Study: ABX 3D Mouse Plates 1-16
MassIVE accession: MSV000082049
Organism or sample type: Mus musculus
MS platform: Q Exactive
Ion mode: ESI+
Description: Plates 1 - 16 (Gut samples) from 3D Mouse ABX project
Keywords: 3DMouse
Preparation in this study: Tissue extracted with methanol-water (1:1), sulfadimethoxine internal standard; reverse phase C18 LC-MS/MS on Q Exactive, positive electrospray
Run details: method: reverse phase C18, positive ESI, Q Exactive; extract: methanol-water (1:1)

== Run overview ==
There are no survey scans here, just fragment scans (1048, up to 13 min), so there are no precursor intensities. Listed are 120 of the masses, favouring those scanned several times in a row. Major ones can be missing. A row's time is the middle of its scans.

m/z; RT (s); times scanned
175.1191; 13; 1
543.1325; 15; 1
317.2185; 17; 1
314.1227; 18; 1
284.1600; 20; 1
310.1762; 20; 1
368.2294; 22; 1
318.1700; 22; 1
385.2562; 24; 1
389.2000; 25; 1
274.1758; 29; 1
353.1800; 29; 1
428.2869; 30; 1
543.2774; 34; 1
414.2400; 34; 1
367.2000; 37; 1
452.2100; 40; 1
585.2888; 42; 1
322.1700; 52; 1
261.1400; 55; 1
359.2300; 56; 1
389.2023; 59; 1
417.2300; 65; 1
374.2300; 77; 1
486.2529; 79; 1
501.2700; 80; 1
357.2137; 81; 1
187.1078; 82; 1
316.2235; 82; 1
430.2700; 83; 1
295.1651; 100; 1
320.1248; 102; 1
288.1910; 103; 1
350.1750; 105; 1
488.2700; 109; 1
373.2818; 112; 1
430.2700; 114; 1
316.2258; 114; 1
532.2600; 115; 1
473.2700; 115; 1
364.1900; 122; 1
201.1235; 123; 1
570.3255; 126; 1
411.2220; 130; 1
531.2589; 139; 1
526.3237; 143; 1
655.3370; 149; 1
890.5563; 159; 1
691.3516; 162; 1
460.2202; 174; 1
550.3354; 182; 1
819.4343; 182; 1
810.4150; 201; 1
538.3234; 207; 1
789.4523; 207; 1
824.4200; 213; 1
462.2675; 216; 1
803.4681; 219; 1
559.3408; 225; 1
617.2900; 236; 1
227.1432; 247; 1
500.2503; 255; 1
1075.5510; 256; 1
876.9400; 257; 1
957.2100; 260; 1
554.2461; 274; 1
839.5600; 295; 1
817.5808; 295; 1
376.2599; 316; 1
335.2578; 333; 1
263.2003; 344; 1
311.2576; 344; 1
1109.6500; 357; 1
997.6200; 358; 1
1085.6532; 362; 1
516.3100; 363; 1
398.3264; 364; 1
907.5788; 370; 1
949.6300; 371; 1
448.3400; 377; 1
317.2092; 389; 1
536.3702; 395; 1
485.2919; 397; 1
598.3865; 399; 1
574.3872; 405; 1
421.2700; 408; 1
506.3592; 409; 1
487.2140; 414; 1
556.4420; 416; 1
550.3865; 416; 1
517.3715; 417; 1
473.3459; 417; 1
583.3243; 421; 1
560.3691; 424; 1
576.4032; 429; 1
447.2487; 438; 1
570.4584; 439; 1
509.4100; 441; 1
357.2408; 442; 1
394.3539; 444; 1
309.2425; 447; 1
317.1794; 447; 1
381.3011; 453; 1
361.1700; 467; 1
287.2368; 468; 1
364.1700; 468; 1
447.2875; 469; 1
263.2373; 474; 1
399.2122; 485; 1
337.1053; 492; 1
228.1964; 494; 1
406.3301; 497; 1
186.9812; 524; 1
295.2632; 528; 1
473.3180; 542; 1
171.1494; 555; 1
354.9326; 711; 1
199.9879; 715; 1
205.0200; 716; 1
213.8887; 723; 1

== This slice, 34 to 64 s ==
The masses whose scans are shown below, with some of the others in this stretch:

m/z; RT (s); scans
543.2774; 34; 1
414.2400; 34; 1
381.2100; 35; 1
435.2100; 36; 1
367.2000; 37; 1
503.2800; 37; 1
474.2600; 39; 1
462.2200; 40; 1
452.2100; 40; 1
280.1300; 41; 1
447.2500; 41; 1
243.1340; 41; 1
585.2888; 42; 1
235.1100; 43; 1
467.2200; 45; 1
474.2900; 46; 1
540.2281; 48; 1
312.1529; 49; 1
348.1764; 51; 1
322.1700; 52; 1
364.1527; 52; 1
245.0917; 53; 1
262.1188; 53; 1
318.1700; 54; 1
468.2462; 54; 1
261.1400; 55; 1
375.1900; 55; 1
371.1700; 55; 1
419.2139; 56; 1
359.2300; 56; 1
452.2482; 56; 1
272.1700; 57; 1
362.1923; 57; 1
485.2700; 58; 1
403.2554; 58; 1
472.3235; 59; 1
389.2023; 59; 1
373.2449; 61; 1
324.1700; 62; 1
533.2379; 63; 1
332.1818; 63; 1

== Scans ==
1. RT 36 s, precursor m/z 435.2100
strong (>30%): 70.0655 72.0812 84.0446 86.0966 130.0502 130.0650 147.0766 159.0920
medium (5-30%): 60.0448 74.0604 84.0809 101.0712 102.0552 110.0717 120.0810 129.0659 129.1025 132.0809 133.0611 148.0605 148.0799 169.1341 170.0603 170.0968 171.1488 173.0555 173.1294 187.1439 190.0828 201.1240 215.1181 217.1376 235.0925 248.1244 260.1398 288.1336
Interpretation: Likely formula C17H30N4O9 ([M+H]+, ion C17H31N4O9+). This scan alone may not settle the call.

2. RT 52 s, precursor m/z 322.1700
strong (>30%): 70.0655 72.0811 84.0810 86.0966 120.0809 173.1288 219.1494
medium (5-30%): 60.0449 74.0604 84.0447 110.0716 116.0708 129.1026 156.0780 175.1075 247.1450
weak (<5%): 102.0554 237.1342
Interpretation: Small ions: 120.0809 C8H10N+, 86.0966 C5H12N+, 84.0810 C5H10N+, 72.0811 C4H10N+, 70.0655 C4H8N+. Often a marker: 120.0809 (phenylalanine immonium), 86.0966 (leucine or isoleucine immonium), 84.0810 (lysine or pipecolate immonium); isomers are possible.

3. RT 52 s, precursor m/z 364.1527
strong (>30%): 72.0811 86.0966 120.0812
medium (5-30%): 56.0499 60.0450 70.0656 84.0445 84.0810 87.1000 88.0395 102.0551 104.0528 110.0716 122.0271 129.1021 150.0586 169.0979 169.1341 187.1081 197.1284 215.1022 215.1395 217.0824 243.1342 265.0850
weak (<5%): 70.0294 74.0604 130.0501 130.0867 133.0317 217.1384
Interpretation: Likely formula C14H25N3O6S ([M+H]+, ion C14H26N3O6S+). This scan alone may not settle the call.

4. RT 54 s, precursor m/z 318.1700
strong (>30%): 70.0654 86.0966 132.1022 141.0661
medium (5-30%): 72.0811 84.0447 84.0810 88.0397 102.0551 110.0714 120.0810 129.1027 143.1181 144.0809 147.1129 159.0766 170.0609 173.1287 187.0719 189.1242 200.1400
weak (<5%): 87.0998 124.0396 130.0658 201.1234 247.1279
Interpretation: Small ions: 141.0661 C6H9N2O2+, 132.1022 C6H14NO2+, 86.0966 C5H12N+, 84.0447 C4H6NO+, 70.0654 C4H8N+. Often a marker: 86.0966 (leucine or isoleucine immonium), 84.0447 (glutamate or glutamine fragment), 70.0654 (proline immonium); isomers are possible.

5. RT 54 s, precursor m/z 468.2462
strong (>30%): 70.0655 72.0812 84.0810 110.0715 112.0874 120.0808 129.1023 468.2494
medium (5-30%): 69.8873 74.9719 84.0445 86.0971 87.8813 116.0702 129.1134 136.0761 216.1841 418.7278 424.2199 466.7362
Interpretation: Best ion formula, uncertain: C21H34N5O7+. This ion alone may not settle the call.

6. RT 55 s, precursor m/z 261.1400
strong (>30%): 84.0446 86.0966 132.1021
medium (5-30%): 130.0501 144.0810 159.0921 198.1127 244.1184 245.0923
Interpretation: Small ions: 132.1021 C6H14NO2+, 86.0966 C5H12N+, 84.0446 C4H6NO+. Often a marker: 86.0966 (leucine or isoleucine immonium), 84.0446 (glutamate or glutamine fragment); isomers are possible.

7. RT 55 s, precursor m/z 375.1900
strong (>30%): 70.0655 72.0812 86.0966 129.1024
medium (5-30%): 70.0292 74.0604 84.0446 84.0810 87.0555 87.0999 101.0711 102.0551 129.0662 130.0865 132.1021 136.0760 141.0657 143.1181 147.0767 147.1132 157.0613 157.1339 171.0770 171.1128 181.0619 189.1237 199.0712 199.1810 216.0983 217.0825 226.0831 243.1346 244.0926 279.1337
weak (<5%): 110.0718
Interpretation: Likely formula C15H26N4O7 ([M+H]+, ion C15H27N4O7+).
Structure candidates for C15H26N4O7 [M+H]+, most likely first: Gln-Asp-Ile, CCC(C)C(NC(=O)C(CC(=O)O)NC(=O)C(N)CCC(N)=O)C(=O)O, p=0.07; Asn-Glu-Ile, CCC(C)C(NC(=O)C(CCC(=O)O)NC(=O)C(N)CC(N)=O)C(=O)O, p=0.03; other, p=0.90

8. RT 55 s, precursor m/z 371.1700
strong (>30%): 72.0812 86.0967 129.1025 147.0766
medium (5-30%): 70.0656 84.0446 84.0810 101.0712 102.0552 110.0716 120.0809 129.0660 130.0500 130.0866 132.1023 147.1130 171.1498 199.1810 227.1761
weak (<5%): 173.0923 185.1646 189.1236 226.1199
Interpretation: Best ion formula, uncertain: C17H24N4NaO4+. This ion alone may not settle the call.

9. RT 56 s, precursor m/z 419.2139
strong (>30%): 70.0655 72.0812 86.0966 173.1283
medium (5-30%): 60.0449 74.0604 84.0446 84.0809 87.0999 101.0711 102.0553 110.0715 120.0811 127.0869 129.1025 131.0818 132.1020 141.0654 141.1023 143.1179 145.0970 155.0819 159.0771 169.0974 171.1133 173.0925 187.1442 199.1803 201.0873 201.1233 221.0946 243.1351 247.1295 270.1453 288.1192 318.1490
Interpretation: Likely formula C17H30N4O8 ([M+H]+, ion C17H31N4O8+). This scan alone may not settle the call.

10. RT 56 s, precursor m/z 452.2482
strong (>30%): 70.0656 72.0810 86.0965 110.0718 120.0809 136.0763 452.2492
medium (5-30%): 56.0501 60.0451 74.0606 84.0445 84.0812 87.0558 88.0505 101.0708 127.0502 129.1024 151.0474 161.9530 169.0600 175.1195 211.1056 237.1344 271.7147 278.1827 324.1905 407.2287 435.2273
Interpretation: Losses from the precursor: CH3NO to 407.2287. Likely formula C19H35N5O6 ([M+Na]+, ion C19H35N5NaO6+).

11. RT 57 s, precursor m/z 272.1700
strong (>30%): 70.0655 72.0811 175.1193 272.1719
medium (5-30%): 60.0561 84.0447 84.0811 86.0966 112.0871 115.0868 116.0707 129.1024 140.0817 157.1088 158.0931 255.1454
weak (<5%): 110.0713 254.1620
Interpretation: Small ions: 140.0817 C6H10N3O+, 86.0966 C5H12N+, 84.0811 C5H10N+, 72.0811 C4H10N+, 70.0655 C4H8N+. Often a marker: 86.0966 (leucine or isoleucine immonium), 84.0811 (lysine or pipecolate immonium), 70.0655 (proline immonium); isomers are possible.

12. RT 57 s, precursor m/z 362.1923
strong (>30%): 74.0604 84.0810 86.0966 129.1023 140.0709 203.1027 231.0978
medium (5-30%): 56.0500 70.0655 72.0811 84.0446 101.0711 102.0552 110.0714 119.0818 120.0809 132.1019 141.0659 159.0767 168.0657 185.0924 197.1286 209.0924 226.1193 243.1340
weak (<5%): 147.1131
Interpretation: Likely formula C15H27N3O7 ([M+H]+, ion C15H28N3O7+).
Structure candidates for C15H27N3O7 [M+H]+, most likely first: Thr-Glu-Leu, CC(C)CC(NC(=O)C(CCC(=O)O)NC(=O)C(N)C(C)O)C(=O)O, p=0.25; Thr-Glu-Ile, CCC(C)C(NC(=O)C(CCC(=O)O)NC(=O)C(N)C(C)O)C(=O)O, p=0.09; other, p=0.66

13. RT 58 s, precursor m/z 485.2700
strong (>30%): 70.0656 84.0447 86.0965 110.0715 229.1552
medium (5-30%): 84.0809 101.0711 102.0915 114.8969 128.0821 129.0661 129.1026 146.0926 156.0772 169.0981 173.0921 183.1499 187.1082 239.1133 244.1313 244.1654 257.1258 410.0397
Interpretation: Likely formula C21H36N6O7 ([M+H]+, ion C21H37N6O7+).

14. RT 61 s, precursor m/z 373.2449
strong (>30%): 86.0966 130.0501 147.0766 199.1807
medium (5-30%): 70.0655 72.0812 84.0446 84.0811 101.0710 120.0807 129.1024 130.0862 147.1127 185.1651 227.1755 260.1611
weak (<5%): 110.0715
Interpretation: [M+H]+ of C17H32N4O5; a weak lead is Ile-Ile-Gln, CCC(C)C(N)C(=O)NC(C(=O)NC(CCC(N)=O)C(=O)O)C(C)CC or something close to it.
Structure candidates for C17H32N4O5 [M+H]+, most likely first: Ile-Ile-Gln, CCC(C)C(N)C(=O)NC(C(=O)NC(CCC(N)=O)C(=O)O)C(C)CC, p=0.12; Ile-Leu-Gln, CCC(C)C(N)C(=O)NC(CC(C)C)C(=O)NC(CCC(N)=O)C(=O)O, p=0.04; Leu-Leu-Gln, CC(C)CC(N)C(=O)NC(CC(C)C)C(=O)NC(CCC(N)=O)C(=O)O, p=0.03; other, p=0.81

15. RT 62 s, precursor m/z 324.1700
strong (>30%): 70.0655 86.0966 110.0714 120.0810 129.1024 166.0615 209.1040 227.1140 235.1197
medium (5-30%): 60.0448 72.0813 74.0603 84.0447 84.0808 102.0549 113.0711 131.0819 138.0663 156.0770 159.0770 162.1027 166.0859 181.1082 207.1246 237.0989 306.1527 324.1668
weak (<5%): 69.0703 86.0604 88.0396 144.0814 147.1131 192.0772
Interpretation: Small ions: 120.0810 C8H10N+, 110.0714 C5H8N3+, 86.0966 C5H12N+, 84.0808 C5H10N+, 70.0655 C4H8N+. Often a marker: 120.0810 (phenylalanine immonium), 110.0714 (histidine immonium), 86.0966 (leucine or isoleucine immonium); isomers are possible.

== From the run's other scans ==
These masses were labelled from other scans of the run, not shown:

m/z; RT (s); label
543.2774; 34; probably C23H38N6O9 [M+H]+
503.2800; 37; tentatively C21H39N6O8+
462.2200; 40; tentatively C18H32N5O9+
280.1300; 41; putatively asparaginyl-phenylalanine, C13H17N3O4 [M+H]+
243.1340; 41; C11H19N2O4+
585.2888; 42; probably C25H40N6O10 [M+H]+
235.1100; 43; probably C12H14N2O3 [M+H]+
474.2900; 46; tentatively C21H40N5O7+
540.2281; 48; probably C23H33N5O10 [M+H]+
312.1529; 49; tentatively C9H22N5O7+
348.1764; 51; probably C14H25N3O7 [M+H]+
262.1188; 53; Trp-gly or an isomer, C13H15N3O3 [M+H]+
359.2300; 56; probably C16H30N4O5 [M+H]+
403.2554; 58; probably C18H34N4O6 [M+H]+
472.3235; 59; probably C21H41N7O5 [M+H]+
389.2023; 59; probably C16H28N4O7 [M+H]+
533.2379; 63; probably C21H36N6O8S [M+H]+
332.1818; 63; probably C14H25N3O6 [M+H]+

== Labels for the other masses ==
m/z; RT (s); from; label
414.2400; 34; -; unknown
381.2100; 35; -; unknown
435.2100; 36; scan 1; probably C17H30N4O9 [M+H]+
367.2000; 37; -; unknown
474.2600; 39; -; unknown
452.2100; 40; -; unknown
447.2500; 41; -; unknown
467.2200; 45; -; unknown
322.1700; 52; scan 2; unknown
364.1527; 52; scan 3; probably C14H25N3O6S [M+H]+
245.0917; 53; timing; probably [M+H-NH3]+ of the molecule that gives 262.1188 (Trp-gly or an isomer)
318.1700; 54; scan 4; unknown
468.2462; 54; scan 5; tentatively C21H34N5O7+
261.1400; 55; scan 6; unknown
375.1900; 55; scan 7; probably C15H26N4O7 [M+H]+
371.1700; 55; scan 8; tentatively C17H24N4NaO4+
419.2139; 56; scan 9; probably C17H30N4O8 [M+H]+
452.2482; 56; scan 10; probably C19H35N5O6 [M+Na]+
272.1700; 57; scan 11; unknown
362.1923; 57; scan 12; probably C15H27N3O7 [M+H]+
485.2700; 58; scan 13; probably C21H36N6O7 [M+H]+
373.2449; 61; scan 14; tentatively Ile-Ile-Gln or an isomer, C17H32N4O5 [M+H]+
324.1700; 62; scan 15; unknown

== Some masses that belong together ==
- At 53 s, 2 masses probably come from one molecule, Trp-gly or an isomer (C13H15N3O3): 262.1188 [M+H]+ and 245.0917 [M+H-NH3]+.